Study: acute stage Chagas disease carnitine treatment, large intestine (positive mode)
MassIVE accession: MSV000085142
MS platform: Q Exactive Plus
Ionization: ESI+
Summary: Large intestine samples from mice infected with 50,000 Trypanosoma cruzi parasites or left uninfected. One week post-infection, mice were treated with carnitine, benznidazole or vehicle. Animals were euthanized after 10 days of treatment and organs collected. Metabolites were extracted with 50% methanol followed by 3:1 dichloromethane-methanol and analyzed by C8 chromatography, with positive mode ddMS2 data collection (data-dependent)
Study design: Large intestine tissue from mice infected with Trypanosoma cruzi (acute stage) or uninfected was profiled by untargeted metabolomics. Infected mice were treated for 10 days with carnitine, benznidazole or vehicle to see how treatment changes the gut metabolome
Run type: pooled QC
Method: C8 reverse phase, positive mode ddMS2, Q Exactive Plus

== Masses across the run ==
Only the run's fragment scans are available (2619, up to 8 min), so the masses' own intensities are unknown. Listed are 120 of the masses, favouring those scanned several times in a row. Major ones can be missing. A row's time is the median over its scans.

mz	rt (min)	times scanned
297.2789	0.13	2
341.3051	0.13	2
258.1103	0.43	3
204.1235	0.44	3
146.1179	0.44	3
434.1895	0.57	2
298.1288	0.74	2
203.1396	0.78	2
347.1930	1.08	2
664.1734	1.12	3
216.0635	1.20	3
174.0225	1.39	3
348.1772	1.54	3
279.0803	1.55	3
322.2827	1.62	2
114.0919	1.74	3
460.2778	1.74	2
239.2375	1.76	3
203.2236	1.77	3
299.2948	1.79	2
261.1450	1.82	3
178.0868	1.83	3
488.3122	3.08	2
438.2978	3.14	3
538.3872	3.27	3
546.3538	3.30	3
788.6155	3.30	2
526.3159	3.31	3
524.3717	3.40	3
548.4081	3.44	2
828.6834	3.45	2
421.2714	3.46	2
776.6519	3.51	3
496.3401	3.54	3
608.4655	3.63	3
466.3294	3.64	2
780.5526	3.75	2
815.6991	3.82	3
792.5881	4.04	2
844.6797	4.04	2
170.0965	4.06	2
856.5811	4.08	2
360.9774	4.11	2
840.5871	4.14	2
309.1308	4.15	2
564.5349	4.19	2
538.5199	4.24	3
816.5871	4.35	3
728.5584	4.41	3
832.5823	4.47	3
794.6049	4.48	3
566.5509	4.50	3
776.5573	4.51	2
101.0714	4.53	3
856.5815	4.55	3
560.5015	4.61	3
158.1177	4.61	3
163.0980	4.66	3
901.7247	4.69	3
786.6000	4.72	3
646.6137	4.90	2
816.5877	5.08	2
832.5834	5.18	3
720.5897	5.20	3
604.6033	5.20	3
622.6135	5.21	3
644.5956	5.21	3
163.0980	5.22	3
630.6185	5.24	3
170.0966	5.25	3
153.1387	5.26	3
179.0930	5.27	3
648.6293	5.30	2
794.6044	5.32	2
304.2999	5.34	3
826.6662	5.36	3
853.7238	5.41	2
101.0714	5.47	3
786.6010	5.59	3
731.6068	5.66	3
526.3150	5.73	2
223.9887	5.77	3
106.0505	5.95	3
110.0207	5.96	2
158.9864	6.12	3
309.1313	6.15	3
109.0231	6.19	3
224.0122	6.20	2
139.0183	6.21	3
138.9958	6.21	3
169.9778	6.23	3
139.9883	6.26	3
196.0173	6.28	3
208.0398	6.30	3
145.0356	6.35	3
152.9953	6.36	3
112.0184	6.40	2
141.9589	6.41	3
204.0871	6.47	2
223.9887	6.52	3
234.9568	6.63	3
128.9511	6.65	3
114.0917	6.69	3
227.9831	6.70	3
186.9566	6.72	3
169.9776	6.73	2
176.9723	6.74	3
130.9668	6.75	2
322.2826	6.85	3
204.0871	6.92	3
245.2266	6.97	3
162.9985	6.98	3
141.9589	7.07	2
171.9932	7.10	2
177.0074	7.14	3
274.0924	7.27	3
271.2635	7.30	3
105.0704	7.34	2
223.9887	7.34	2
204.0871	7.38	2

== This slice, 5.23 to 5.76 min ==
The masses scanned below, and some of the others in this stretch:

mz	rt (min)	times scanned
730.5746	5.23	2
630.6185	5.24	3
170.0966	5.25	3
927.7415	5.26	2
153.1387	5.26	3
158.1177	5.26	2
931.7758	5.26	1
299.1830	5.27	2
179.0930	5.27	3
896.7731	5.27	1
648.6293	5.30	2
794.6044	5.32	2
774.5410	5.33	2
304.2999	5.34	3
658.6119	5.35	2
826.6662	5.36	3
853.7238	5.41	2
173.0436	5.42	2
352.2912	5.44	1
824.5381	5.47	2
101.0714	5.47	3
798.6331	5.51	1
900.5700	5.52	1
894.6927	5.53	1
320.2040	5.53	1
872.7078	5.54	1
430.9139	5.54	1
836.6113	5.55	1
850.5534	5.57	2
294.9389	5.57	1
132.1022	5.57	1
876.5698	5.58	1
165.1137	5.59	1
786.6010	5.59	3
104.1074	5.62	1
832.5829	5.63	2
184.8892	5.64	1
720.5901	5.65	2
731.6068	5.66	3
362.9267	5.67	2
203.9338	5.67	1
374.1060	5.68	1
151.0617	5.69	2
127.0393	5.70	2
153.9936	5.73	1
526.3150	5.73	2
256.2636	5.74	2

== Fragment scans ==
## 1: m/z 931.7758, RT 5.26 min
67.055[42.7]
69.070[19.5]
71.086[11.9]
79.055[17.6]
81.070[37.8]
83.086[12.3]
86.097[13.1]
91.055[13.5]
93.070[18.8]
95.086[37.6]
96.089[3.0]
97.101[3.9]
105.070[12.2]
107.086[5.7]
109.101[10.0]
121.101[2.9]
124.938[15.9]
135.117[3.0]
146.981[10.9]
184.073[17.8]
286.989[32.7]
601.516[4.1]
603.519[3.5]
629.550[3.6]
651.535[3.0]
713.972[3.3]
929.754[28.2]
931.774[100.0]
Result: Small ions: 95.086 C7H11+, 93.070 C7H9+, 81.070 C6H9+, 69.070 C5H9+, 67.055 C5H7+. No confident formula. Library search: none.

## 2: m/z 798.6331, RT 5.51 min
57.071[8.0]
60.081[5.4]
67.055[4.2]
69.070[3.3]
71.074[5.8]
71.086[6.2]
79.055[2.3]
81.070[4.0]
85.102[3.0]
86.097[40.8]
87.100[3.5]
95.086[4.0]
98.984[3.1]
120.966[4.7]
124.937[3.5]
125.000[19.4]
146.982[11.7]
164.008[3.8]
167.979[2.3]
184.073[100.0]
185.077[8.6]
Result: Likely the lipid PC O-38:3 (C46H88NO7P, [M+H]+). A better scan would help confirm this.

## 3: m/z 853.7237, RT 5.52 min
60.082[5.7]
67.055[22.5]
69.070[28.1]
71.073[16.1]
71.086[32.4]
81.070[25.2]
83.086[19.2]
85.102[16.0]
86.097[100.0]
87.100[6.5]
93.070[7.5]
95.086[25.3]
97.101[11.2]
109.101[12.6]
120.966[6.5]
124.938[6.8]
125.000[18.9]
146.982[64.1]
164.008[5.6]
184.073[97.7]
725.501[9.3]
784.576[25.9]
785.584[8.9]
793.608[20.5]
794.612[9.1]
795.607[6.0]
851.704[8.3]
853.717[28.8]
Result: Small ions: 95.086 C7H11+, 86.097 C5H12N+, 81.070 C6H9+, 71.086 C5H11+, 69.070 C5H9+. No confident formula. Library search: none.

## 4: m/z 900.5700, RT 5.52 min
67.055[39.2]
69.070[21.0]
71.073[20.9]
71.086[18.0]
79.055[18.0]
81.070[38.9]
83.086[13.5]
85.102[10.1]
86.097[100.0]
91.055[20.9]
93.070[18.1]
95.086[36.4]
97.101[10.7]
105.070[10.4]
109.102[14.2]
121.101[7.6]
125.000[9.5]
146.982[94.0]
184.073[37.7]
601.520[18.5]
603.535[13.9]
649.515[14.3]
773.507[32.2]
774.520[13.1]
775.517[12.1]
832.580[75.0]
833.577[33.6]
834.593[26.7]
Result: Tentative composition C49H84NNaO10P+. Another ion of the same compound would help confirm this.

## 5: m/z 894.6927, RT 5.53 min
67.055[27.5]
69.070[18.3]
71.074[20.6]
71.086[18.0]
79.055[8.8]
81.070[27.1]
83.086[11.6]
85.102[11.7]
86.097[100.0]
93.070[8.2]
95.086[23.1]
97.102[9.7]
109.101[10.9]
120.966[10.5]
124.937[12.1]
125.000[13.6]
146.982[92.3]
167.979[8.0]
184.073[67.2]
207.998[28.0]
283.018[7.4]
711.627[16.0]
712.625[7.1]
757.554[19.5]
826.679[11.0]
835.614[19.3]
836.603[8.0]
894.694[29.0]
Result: Assigned product ions: 207.998 C3H8NNaO6P+, 146.982 C2H5NaO4P+, 95.086 C7H11+, 86.097 C5H12N+, 81.070 C6H9+, 67.055 C5H7+. Ion C50H98NNaO8P+, likely [M+Na]+ of C50H98NO8P; structure open. Class: Glycerophospholipids.

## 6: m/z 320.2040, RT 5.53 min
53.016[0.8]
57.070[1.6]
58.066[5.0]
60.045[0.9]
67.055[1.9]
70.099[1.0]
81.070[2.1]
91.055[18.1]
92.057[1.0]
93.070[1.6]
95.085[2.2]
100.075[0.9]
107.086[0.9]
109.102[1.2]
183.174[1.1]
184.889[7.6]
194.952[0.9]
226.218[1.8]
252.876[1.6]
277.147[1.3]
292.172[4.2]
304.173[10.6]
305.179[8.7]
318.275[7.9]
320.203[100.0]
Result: Small ions: 95.085 C7H11+, 91.055 C7H7+, 81.070 C6H9+, 67.055 C5H7+, 58.066 C3H8N+. Often a marker: 91.055 (benzyl or tropylium); isomers are possible. No confident formula. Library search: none.

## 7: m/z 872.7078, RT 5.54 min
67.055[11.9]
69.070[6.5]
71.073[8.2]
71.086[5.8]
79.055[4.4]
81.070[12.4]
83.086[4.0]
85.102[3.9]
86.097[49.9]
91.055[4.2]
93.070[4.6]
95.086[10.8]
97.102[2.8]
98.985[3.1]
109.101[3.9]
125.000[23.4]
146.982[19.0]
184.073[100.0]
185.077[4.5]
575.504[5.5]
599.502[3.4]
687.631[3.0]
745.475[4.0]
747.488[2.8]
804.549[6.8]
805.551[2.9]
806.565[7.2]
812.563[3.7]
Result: Elutes with scan 5, and the two masses fit one molecule, C50H98NO8P, as [M+Na]+ there and [M+H]+ here. Going by this scan only: Small ions: 95.086 C7H11+, 86.097 C5H12N+, 81.070 C6H9+, 69.070 C5H9+, 67.055 C5H7+. No confident formula. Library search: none.

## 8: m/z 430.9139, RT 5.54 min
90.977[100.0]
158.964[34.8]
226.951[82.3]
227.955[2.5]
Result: Likely salt cluster ion.

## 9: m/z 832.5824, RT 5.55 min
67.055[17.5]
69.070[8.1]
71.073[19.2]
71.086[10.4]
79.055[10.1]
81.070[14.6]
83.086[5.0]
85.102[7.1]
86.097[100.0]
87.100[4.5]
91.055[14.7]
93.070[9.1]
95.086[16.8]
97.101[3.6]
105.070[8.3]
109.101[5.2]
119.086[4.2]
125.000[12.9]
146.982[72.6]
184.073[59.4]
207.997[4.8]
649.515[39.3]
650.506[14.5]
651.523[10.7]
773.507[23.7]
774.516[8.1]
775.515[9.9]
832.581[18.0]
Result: Peaks explained: 146.982 C2H5NaO4P+, 86.097 C5H12N+, 67.055 C5H7+. Tentative composition C46H84NNaO8P+. Class: Glycerophospholipids.

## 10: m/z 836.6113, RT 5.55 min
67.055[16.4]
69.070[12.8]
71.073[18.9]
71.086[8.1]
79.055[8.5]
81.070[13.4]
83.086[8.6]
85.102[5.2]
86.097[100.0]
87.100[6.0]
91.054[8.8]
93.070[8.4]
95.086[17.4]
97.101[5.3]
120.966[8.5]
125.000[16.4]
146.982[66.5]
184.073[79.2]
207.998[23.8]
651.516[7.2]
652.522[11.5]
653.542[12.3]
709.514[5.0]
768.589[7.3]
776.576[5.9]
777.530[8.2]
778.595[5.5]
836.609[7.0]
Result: Tentatively the lipid PC 40:6 (C48H84NO8P, [M+H]+). The selected precursor is its M+2 isotope peak.

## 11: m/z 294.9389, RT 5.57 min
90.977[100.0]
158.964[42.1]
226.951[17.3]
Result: Likely salt cluster ion.

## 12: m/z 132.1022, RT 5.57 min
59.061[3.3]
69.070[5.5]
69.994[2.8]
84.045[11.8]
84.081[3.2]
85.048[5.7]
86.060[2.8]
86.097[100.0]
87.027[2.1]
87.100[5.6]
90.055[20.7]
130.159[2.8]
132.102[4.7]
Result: Losses from the precursor: C3H6 to 90.055, CH2O2 to 86.097. Fragment formulas: 90.055 C3H8NO2+, 86.097 C5H12N+, 84.045 C4H6NO+, 69.070 C5H9+. Tentatively Leucine, CC(C)CC(N)C(=O)O or a related isomer (C6H13NO2, [M+H]+). Class: Carboxylic acids and derivatives.

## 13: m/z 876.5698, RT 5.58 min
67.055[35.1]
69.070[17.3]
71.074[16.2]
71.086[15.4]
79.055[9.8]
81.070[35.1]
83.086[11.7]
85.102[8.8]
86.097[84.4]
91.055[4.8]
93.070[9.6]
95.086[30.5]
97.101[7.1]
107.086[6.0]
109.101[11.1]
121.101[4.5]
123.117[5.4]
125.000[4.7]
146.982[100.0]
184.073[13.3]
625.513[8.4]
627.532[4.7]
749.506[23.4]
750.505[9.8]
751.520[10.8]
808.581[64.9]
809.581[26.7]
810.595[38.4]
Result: Small ions: 95.086 C7H11+, 86.097 C5H12N+, 81.070 C6H9+, 69.070 C5H9+, 67.055 C5H7+. No confident formula. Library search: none.

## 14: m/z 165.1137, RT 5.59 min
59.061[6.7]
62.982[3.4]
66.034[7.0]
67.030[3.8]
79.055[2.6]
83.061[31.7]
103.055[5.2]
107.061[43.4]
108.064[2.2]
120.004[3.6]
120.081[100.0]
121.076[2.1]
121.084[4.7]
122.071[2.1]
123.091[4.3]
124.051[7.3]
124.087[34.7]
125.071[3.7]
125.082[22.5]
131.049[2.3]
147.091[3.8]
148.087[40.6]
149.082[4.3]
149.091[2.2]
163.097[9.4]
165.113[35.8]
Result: Losses from the precursor: NH3 to 148.087. Peaks explained: 148.087 C8H10N3+, 124.087 C6H10N3+, 107.061 C6H7N2+. The ion is C8H13N4+.

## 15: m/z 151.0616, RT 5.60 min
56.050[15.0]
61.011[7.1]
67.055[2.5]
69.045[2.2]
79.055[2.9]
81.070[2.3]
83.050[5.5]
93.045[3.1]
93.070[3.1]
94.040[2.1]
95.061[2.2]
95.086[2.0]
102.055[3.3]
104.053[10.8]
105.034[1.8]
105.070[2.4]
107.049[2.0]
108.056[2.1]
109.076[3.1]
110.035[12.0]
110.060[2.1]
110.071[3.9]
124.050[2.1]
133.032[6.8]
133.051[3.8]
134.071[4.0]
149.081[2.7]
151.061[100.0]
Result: Losses from the precursor: H2O to 133.051, HCN to 124.050, HNCO to 108.056. Fragments: 133.051 C6H5N4+, 110.035 C4H4N3O+, 95.061 C5H7N2+, 93.045 C5H5N2+, 69.045 C3H5N2+, 56.050 C3H6N+. The ion is C6H7N4O+.

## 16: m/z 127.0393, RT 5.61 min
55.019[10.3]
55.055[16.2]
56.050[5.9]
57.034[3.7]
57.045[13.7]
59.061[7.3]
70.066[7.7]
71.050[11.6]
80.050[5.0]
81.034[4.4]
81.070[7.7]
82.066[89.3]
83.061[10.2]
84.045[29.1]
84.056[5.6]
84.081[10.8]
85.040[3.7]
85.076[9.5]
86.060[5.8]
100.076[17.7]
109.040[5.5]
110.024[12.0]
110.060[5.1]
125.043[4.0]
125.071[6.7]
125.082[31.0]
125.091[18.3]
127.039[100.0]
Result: Small ions: 71.050 C4H7O+, 57.045 C2H5N2+, 55.055 C4H7+, 55.019 C3H3O+. No confident formula. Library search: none.

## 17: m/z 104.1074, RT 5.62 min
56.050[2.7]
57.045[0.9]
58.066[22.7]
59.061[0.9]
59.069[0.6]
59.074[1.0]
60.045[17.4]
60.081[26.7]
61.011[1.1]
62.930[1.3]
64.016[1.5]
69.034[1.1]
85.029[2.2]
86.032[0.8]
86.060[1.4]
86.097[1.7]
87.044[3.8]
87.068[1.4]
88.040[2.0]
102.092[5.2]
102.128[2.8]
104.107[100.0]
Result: Losses from the precursor: C2H6O to 58.066. Assigned product ions: 60.081 C3H10N+, 60.045 C2H6NO+, 58.066 C3H8N+, 56.050 C3H6N+. Tentative composition C5H14NO+. Possibly formed in the source.

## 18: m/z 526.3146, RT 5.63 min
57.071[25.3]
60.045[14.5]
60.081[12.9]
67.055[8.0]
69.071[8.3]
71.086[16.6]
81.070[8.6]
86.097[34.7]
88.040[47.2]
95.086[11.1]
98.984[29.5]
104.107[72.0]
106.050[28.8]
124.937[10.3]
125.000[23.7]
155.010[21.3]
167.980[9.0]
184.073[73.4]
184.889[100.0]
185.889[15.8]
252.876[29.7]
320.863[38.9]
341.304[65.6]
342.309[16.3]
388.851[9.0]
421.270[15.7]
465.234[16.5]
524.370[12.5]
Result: Peaks explained: 341.304 C21H41O3+, 184.073 C5H15NO4P+, 104.107 C5H14NO+, 88.040 C3H6NO2+. The ion is C24H49NO9P+.

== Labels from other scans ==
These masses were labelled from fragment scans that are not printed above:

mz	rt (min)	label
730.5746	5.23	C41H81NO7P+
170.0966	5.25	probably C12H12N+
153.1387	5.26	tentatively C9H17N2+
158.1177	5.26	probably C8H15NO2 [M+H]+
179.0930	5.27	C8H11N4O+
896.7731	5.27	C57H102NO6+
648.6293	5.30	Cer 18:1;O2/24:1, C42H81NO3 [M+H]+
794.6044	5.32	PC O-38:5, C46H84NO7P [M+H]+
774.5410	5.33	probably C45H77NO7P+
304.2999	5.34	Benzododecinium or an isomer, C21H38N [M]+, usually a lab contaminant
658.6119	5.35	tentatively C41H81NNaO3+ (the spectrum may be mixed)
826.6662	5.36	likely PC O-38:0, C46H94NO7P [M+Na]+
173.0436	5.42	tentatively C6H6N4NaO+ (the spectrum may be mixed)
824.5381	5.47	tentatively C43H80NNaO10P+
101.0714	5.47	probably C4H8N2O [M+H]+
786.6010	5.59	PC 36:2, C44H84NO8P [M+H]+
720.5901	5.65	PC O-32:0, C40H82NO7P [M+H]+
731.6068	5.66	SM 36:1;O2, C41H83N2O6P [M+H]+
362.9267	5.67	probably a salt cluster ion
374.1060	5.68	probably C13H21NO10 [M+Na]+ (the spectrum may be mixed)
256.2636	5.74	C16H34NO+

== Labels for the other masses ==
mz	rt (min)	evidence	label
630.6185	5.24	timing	probably [M+H-H2O]+ of the molecule that gives 648.6293 (Cer 18:1;O2/24:1)
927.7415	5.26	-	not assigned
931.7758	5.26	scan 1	not assigned
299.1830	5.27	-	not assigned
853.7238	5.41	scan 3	not assigned
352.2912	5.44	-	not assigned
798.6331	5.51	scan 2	likely PC O-38:3, C46H88NO7P [M+H]+
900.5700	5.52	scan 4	tentatively C49H84NNaO10P+
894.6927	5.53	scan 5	probably C50H98NO8P [M+Na]+
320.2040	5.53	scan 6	not assigned
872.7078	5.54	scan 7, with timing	probably [M+H]+ of the molecule that gives 894.6927 (C50H98NO8P)
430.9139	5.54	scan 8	probably a salt cluster ion
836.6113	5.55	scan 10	perhaps an isotope peak of C48H85NO8P+
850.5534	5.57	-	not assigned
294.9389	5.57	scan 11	probably a salt cluster ion
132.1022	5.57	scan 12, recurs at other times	tentatively Leucine or an isomer, C6H13NO2 [M+H]+ (perhaps background, or a peak's tail)
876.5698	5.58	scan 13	not assigned
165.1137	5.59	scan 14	C8H13N4+
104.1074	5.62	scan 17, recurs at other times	tentatively C5H14NO+ (perhaps background, or a peak's tail)
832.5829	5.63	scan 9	tentatively C46H84NNaO8P+
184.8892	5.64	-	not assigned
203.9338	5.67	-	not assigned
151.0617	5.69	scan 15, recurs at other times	probably C6H7N4O+ (perhaps background, or a peak's tail)
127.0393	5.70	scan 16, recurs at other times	not assigned (perhaps background, or a peak's tail)
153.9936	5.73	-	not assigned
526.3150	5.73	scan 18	C24H49NO9P+

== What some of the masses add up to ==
- At 5.30 min, 2 masses probably come from one molecule, Cer 18:1;O2/24:1 (C42H81NO3): 648.6293 [M+H]+ and 630.6185 [M+H-H2O]+.
- At 5.53 min, 2 masses probably come from one molecule, C50H98NO8P: 894.6927 [M+Na]+ and 872.7078 [M+H]+.